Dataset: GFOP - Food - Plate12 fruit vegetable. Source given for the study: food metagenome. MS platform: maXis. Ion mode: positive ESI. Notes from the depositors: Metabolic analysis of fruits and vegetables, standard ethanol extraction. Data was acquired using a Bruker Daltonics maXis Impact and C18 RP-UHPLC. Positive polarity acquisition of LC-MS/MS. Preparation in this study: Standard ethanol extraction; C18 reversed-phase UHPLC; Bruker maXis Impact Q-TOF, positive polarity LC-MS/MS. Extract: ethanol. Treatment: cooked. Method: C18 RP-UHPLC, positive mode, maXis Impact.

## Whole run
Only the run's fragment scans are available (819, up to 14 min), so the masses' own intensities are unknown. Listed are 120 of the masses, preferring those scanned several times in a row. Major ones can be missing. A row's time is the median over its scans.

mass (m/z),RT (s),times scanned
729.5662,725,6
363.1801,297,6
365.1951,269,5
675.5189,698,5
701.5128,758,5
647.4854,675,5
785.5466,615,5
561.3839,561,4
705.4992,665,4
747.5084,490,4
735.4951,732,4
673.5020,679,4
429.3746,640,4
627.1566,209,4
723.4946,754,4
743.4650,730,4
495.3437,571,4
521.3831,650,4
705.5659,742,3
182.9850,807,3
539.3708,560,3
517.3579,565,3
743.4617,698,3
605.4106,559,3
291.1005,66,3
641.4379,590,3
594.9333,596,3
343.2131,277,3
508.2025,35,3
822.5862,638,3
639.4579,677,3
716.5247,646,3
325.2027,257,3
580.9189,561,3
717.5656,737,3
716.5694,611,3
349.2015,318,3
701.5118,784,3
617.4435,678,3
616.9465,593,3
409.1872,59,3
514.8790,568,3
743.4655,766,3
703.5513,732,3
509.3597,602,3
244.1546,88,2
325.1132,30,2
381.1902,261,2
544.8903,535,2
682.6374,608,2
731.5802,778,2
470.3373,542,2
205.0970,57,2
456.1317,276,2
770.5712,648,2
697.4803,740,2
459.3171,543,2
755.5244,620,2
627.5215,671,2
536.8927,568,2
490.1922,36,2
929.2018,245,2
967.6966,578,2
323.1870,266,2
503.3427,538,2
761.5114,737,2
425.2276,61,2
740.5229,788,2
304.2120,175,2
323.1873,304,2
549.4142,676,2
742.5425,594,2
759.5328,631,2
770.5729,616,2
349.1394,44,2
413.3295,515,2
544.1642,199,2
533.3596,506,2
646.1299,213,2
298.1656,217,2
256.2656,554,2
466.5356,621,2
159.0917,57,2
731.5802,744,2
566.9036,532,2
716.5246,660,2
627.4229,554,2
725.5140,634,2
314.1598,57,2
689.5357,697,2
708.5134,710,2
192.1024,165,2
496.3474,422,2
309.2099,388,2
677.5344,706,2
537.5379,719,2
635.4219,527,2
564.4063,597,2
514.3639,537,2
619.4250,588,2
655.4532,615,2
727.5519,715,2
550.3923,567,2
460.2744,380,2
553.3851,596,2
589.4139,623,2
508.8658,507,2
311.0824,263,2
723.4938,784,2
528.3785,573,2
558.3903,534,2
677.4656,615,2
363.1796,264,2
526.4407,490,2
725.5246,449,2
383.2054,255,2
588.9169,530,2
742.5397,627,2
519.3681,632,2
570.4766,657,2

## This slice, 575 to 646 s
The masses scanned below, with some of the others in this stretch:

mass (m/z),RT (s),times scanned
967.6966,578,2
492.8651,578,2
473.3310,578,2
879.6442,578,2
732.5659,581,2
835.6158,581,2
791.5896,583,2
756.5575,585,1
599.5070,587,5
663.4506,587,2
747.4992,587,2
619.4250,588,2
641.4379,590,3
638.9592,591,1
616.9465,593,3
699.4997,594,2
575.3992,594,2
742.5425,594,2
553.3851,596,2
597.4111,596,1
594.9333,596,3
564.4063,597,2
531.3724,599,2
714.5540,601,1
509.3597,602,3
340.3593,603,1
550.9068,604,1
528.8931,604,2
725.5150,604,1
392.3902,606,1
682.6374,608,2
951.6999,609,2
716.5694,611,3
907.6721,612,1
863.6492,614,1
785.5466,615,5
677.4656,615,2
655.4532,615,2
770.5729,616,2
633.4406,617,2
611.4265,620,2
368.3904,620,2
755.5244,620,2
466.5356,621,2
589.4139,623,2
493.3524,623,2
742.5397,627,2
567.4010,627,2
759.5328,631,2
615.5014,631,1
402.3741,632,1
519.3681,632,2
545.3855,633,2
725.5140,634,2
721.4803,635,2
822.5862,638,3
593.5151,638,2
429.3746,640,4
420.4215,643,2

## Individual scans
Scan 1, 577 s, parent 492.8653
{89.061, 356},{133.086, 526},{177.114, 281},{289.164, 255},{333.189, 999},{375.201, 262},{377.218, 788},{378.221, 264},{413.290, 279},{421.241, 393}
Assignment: Low-mass fragments fit 133.086 C6H13O3+, 89.061 C4H9O2+.

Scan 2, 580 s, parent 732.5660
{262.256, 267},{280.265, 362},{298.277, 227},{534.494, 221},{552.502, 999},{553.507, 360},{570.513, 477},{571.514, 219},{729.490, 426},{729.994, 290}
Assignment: Ion formula probably C40H78NO10+. A better scan would help confirm this.

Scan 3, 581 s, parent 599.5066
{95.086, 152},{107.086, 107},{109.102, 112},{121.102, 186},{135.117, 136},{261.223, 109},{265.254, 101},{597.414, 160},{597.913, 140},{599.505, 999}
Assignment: Low-mass fragments fit 135.117 C10H15+, 121.102 C9H13+, 109.102 C8H13+, 107.086 C8H11+, 95.086 C7H11+.

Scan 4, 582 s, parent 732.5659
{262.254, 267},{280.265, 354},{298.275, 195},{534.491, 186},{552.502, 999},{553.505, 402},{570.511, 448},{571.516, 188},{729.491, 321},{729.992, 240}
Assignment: C40H78NO10+; most likely C40H77NO10 as [M+H]+. No structure assigned. Likely class: Sphingolipids.
Assigned peaks: m/z 262.254 C18H32N+; m/z 298.275 C18H36NO2+; m/z 534.491 C34H64NO3+; m/z 552.502 C34H66NO4+; m/z 570.511 C34H68NO5+

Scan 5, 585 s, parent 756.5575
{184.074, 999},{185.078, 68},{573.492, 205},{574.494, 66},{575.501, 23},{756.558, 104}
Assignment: Lipid: PC 34:3 (C42H78NO8P, [M+H]+).
Assigned peaks: m/z 184.074 C5H15NO4P+; m/z 756.558 C42H79NO8P+ (precursor)

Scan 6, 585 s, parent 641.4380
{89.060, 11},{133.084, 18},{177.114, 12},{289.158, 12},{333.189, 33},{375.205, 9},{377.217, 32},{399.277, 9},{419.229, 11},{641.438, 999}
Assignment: Low-mass fragments fit 89.060 C4H9O2+.

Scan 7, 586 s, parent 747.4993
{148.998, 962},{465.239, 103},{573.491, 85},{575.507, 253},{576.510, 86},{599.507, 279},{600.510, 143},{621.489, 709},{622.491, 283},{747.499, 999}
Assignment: [M+Na]+ of C41H73O8P; a weak lead is CCCCCC=CCC=CCCCCCCCC(=O)OCC(COP(=O)(O)OCC)OC(=O)CCCCCCCC=CCC=CCCCCC or something close to it. Likely class: Glycerophospholipids.
Assigned peaks: m/z 148.998 C2H7NaO4P+; m/z 573.491 C37H65O4+; m/z 575.507 C37H67O4+; m/z 747.499 C41H73NaO8P+ (precursor)

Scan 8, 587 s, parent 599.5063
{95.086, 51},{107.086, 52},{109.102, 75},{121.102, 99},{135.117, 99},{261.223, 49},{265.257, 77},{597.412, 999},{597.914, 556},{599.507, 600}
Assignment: Low-mass fragments fit 135.117 C10H15+, 121.102 C9H13+, 109.102 C8H13+, 107.086 C8H11+, 95.086 C7H11+.

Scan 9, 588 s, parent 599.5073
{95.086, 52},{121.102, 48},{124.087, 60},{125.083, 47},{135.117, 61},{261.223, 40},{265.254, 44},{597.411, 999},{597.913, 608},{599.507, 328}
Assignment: Low-mass fragments fit 135.117 C10H15+, 95.086 C7H11+.

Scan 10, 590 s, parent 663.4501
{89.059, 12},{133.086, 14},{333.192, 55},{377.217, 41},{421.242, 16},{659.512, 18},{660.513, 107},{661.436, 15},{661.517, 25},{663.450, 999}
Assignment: Low-mass fragments fit 89.059 C4H9O2+.

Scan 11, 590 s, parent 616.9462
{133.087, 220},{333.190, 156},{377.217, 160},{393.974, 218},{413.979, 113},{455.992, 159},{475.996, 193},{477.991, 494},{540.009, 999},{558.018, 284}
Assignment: Low-mass fragments fit 133.087 C6H13O3+.

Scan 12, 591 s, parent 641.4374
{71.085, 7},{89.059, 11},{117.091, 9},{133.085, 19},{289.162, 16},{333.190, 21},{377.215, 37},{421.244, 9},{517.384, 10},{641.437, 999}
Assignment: Low-mass fragments fit 89.059 C4H9O2+, 71.085 C5H11+.

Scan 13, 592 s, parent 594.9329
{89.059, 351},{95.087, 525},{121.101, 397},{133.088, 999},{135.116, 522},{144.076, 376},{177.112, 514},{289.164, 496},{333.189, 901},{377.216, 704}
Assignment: Low-mass fragments fit 144.076 C5H10N3O2+, 135.116 C10H15+, 121.101 C9H13+, 89.059 C4H9O2+.

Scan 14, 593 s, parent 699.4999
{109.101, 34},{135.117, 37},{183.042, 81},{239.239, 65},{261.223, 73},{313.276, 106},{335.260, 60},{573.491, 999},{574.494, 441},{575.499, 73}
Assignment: [M+H]+ of C39H71O8P; a weak lead is CCC=CCC=CCC=CCCCCCCCC(=O)OC(COC(=O)CCCCCCCCCCCCCCC)COP(=O)(O)OCC or something close to it. Likely class: Glycerophospholipids.
Assigned peaks: m/z 183.042 C5H12O5P+; m/z 261.223 C18H29O+; m/z 573.491 C37H65O4+

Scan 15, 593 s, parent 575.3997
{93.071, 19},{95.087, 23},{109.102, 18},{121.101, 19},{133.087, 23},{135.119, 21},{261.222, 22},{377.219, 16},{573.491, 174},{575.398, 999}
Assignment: Low-mass fragments fit 133.087 C6H13O3+, 121.101 C9H13+, 109.102 C8H13+, 95.087 C7H11+, 93.071 C7H9+.

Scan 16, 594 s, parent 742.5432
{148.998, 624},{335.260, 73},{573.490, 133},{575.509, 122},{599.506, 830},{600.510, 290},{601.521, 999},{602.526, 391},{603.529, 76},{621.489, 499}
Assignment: Fragments are those of a phosphatidylethanolamine. Mass fits PE 36:3, C41H76NO8P, as [M+H]+.
Assigned peaks: m/z 573.490 C37H65O4+; m/z 599.506 C39H67O4+; m/z 601.521 C39H69O4+

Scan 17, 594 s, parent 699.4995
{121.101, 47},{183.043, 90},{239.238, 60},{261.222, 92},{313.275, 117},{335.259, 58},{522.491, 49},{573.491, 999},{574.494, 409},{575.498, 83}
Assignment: [M+H]+ of C39H71O8P; a weak lead is CCC=CCC=CCC=CCCCCCCCC(=O)OC(COC(=O)CCCCCCCCCCCCCCC)COP(=O)(O)OCC or something close to it. Likely class: Glycerophospholipids.
Assigned peaks: m/z 121.101 C9H13+; m/z 183.043 C5H12O5P+; m/z 239.238 C16H31O+; m/z 261.222 C18H29O+; m/z 313.275 C19H37O3+; m/z 335.259 C21H35O3+; m/z 573.491 C37H65O4+

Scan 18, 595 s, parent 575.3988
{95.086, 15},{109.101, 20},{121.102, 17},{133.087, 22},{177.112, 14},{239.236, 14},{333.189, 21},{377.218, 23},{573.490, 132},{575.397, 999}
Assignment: Low-mass fragments fit 121.102 C9H13+, 109.101 C8H13+, 95.086 C7H11+.

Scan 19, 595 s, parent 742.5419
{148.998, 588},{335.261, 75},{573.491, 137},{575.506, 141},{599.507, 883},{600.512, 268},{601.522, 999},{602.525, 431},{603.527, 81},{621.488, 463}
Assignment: [M+H]+ of PE 36:3, C41H76NO8P (rule-based lipid annotation).
Assigned peaks: m/z 599.507 C39H67O4+; m/z 601.522 C39H69O4+

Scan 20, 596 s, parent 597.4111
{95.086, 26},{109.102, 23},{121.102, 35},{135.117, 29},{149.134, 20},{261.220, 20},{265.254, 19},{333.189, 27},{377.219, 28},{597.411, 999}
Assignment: Low-mass fragments fit 135.117 C10H15+, 121.102 C9H13+, 109.102 C8H13+, 95.086 C7H11+. Tentative formulas, best first: C32H57N2O8+, score 0.17.

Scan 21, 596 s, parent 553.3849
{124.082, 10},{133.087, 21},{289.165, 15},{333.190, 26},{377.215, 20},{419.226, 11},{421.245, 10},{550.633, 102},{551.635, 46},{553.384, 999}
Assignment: Low-mass fragments fit 133.087 C6H13O3+.

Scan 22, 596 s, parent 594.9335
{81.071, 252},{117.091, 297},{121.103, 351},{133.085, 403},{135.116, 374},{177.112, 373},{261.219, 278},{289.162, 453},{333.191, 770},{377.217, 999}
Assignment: Low-mass fragments fit 135.116 C10H15+.

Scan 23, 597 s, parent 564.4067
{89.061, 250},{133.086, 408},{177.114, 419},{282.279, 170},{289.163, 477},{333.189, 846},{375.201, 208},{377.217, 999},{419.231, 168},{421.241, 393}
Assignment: No confident match or formula.

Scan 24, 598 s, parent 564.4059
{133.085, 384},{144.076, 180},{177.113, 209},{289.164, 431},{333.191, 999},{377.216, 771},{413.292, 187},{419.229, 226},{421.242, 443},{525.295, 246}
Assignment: Not annotated.

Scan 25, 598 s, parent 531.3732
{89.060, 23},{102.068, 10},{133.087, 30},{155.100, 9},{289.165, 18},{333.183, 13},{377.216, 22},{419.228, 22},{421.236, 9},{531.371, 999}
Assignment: Low-mass fragments fit 89.060 C4H9O2+.

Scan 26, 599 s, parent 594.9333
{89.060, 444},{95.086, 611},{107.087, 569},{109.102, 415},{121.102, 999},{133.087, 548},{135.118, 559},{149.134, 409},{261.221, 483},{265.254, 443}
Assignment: Low-mass fragments fit 135.118 C10H15+, 121.102 C9H13+, 109.102 C8H13+, 95.086 C7H11+, 89.060 C4H9O2+.

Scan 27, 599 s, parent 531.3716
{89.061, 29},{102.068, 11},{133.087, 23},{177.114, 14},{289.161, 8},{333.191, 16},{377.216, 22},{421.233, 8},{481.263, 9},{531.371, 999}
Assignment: No annotation.

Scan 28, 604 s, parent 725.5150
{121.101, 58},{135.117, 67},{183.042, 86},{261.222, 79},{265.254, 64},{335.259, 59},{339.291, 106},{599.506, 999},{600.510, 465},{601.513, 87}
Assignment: C41H74O8P+; most likely C41H73O8P as [M+H]+. No structure assigned.
Assigned peaks: m/z 121.101 C9H13+; m/z 135.117 C10H15+; m/z 183.042 C5H12O5P+; m/z 261.222 C18H29O+; m/z 265.254 C18H33O+; m/z 335.259 C21H35O3+; m/z 339.291 C21H39O3+; m/z 599.506 C39H67O4+

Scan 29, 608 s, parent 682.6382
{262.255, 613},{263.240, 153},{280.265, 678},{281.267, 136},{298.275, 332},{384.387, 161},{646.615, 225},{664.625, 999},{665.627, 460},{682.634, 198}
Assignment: C42H84NO5+; most likely C42H83NO5 as [M+H]+. No structure assigned. Likely class: Sphingolipids.
Assigned peaks: m/z 280.265 C18H34NO+; m/z 298.275 C18H36NO2+; m/z 646.615 C42H80NO3+ (loss of 2 H2O); m/z 664.625 C42H82NO4+ (loss of H2O); m/z 682.634 C42H84NO5+ (precursor)

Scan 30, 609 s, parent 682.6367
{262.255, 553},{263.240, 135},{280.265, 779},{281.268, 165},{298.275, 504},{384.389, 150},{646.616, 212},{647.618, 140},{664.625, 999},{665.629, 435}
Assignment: C42H84NO5+; most likely C42H83NO5 as [M+H]+. No structure assigned. Likely class: Sphingolipids.
Assigned peaks: m/z 280.265 C18H34NO+; m/z 298.275 C18H36NO2+; m/z 646.616 C42H80NO3+ (loss of 2 H2O); m/z 664.625 C42H82NO4+ (loss of H2O)

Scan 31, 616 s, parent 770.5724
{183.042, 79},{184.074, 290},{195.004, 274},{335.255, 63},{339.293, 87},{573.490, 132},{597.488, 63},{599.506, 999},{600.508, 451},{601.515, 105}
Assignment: Ion formula probably C43H81NO8P+.
Assigned peaks: m/z 183.042 C5H12O5P+; m/z 184.074 C5H15NO4P+; m/z 195.004 C5H8O6P+; m/z 573.490 C37H65O4+; m/z 601.515 C39H69O4+

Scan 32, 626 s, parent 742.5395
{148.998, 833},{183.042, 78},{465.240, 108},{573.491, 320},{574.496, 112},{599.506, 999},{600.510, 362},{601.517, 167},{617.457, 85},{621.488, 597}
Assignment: C41H77NO8P+; most likely C41H76NO8P as [M+H]+. No structure assigned. Likely class: Glycerophospholipids.
Assigned peaks: m/z 183.042 C5H12O5P+; m/z 599.506 C39H67O4+; m/z 601.517 C39H69O4+; m/z 617.457 C34H66O7P+

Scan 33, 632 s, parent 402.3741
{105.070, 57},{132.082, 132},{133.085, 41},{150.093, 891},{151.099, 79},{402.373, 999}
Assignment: Low-mass fragments fit 132.082 C9H10N+, 105.070 C8H9+.

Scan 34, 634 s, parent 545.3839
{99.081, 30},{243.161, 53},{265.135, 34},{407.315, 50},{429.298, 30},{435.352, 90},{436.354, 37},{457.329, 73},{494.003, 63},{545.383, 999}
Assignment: Composition C31H54NaO6+; not identified further.

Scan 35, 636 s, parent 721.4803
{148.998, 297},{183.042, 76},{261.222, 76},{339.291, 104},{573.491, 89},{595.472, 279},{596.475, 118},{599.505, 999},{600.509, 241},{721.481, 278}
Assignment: Ion formula probably C39H71NaO8P+.

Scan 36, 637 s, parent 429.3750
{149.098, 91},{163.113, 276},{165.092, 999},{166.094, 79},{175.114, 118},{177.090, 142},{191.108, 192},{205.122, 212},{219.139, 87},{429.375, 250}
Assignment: Composition C29H49O2+; not identified further. Likely class: Prenol lipids. A better scan would help confirm this.
Assigned peaks: m/z 165.092 C10H13O2+; m/z 205.122 C13H17O2+; m/z 219.139 C14H19O2+; m/z 429.375 C29H49O2+ (precursor)

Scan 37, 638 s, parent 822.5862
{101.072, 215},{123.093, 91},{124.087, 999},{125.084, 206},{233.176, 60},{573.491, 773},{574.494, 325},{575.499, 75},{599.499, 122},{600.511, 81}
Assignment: Low-mass fragments fit 123.093 C7H11N2+, 101.072 C4H9N2O+.

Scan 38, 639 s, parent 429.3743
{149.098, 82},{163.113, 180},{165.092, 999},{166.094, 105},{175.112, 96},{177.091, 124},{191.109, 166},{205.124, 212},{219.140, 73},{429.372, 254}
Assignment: Composition C29H49O2+; not identified further. Likely class: Prenol lipids. A better scan would help confirm this.
Assigned peaks: m/z 165.092 C10H13O2+; m/z 175.112 C12H15O+; m/z 177.091 C11H13O2+; m/z 429.372 C29H49O2+ (precursor)

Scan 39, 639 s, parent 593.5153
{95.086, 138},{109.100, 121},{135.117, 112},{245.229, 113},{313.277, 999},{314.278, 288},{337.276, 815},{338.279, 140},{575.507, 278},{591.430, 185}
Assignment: Ion formula probably C37H69O5+. Another ion of the same compound would help confirm this.

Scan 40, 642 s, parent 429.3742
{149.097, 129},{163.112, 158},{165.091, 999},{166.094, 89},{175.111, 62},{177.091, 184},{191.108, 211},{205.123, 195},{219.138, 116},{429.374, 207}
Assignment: Composition C29H49O2+; not identified further. Likely class: Prenol lipids.
Ranked candidates: Cc1c(C)c2c(c(C)c1O)C=CC(C)(CCCC(C)CCCC(C)CCCC(C)C)O2 as [M+H]+: 12%; Tocopherylquinone, CC1=C(C)C(=O)C(CCC(C)(O)CCCC(C)CCCC(C)CCCC(C)C)=C(C)C1=O as [M+H-H2O]+: 9%; Cc1c(C)c2c(c(C)c1O)CCC(C)(CCCC(C)CCCC(C)CCCC(C)(C)O)O2 as [M+H-H2O]+: 4%; 13-hydroxy-alpha-tocopherol, Cc1c(C)c2c(c(C)c1O)CCC(C)(CCCC(C)CCCC(C)CCCC(C)CO)O2 as [M+H-H2O]+: 3%; none of these: 72%
Assigned peaks: m/z 149.097 C10H13O+; m/z 163.112 C11H15O+; m/z 165.091 C10H13O2+; m/z 175.111 C12H15O+; m/z 177.091 C11H13O2+; m/z 191.108 C12H15O2+; m/z 205.123 C13H17O2+; m/z 219.138 C14H19O2+; m/z 429.374 C29H49O2+ (precursor)

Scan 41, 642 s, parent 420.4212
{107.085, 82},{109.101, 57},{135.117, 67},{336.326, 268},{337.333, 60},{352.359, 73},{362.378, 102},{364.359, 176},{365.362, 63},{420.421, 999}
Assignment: Best formula C28H53NO as [M+H]+; not identified further.
Assigned peaks: m/z 107.085 C8H11+; m/z 109.101 C8H13+; m/z 135.117 C10H15+; m/z 336.326 C22H42NO+ (loss of C6H12); m/z 352.359 C23H46NO+ (loss of C5H8); m/z 362.378 C25H48N+ (loss of C3H6O); m/z 364.359 C24H46NO+ (loss of C4H8); m/z 420.421 C28H54NO+ (precursor)

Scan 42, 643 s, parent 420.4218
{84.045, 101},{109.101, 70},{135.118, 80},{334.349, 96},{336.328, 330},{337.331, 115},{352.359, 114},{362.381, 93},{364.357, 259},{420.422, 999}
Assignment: Neutral losses: C4H8 to 364.357, C5H8 to 352.359. Low-mass fragments fit 135.118 C10H15+, 109.101 C8H13+, 84.045 C4H6NO+.

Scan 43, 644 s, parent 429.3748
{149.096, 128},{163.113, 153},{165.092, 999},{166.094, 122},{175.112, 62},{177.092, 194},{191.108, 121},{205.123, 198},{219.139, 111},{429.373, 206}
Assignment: Composition C29H49O2+; not identified further. Likely class: Prenol lipids.
Ranked candidates: Cc1c(C)c2c(c(C)c1O)C=CC(C)(CCCC(C)CCCC(C)CCCC(C)C)O2 as [M+H]+: 12%; Tocopherylquinone, CC1=C(C)C(=O)C(CCC(C)(O)CCCC(C)CCCC(C)CCCC(C)C)=C(C)C1=O as [M+H-H2O]+: 9%; Cc1c(C)c2c(c(C)c1O)CCC(C)(CCCC(C)CCCC(C)CCCC(C)(C)O)O2 as [M+H-H2O]+: 4%; 13-hydroxy-alpha-tocopherol, Cc1c(C)c2c(c(C)c1O)CCC(C)(CCCC(C)CCCC(C)CCCC(C)CO)O2 as [M+H-H2O]+: 3%; none of these: 72%
Assigned peaks: m/z 149.096 C10H13O+; m/z 163.113 C11H15O+; m/z 165.092 C10H13O2+; m/z 175.112 C12H15O+; m/z 177.092 C11H13O2+; m/z 191.108 C12H15O2+; m/z 205.123 C13H17O2+; m/z 219.139 C14H19O2+; m/z 429.373 C29H49O2+ (precursor)

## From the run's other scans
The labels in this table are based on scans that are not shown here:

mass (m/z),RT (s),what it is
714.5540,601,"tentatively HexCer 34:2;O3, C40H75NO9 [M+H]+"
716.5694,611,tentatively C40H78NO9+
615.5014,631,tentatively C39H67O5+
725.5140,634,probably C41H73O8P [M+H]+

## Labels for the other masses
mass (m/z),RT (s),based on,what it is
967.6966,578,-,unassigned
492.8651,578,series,"likely an ethoxylated polymer, one of a series with steps of C2H4O"
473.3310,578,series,"likely an ethoxylated polymer, one of a series with steps of C2H4O"
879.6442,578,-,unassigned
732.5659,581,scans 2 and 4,probably C40H77NO10 [M+H]+
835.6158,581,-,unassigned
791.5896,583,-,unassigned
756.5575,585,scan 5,"PC 34:3, C42H78NO8P [M+H]+"
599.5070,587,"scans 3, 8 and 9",unassigned
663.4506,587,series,"likely an ethoxylated polymer, one of a series with steps of C2H4O"
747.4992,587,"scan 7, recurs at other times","tentatively CCCCCC=CCC=CCCCCCCCC(=O)OCC(COP(=O)(O)OCC)OC(=O)CCCCCCCC=CCC=CCCCCC or an isomer, C41H73O8P [M+Na]+ (perhaps background, or a peak's tail)"
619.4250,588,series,"likely an ethoxylated polymer, one of a series with steps of C2H4O"
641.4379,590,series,"likely an ethoxylated polymer, one of a series with steps of C2H4O"
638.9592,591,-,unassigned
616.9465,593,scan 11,unassigned
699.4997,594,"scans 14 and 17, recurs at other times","tentatively CCC=CCC=CCC=CCCCCCCCC(=O)OC(COC(=O)CCCCCCCCCCCCCCC)COP(=O)(O)OCC or an isomer, C39H71O8P [M+H]+ (perhaps background, or a peak's tail)"
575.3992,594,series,"likely an ethoxylated polymer, one of a series with steps of C2H4O"
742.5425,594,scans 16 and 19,"PE 36:3, C41H76NO8P [M+H]+"
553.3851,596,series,"likely an ethoxylated polymer, one of a series with steps of C2H4O"
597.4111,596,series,"likely an ethoxylated polymer, one of a series with steps of C2H4O"
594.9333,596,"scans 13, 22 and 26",unassigned
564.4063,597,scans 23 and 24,unassigned
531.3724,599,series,"likely an ethoxylated polymer, one of a series with steps of C2H4O"
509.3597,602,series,"likely an ethoxylated polymer, one of a series with steps of C2H4O"
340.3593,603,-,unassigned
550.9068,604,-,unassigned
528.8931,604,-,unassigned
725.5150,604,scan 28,probably C41H73O8P [M+H]+
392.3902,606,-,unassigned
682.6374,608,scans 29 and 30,probably C42H83NO5 [M+H]+
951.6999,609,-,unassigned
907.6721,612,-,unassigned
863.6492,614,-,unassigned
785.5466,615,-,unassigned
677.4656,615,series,"likely an ethoxylated polymer, one of a series with steps of C2H4O"
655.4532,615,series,"likely an ethoxylated polymer, one of a series with steps of C2H4O"
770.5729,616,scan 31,tentatively C43H81NO8P+
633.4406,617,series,"likely an ethoxylated polymer, one of a series with steps of C2H4O"
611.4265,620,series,"likely an ethoxylated polymer, one of a series with steps of C2H4O"
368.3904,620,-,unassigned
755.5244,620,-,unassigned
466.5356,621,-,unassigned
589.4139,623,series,"likely an ethoxylated polymer, one of a series with steps of C2H4O"
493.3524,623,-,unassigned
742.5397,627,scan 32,probably C41H76NO8P [M+H]+
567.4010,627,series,"likely an ethoxylated polymer, one of a series with steps of C2H4O"
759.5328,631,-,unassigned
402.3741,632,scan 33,unassigned
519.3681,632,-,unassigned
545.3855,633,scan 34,"probably C31H54NaO6+, in a PEG-type series, so probably a contaminant"
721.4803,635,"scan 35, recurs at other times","tentatively C39H71NaO8P+ (perhaps background, or a peak's tail)"
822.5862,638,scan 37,unassigned
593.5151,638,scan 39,tentatively C37H69O5+
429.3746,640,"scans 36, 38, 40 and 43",probably C29H49O2+
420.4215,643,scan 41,probably C28H53NO [M+H]+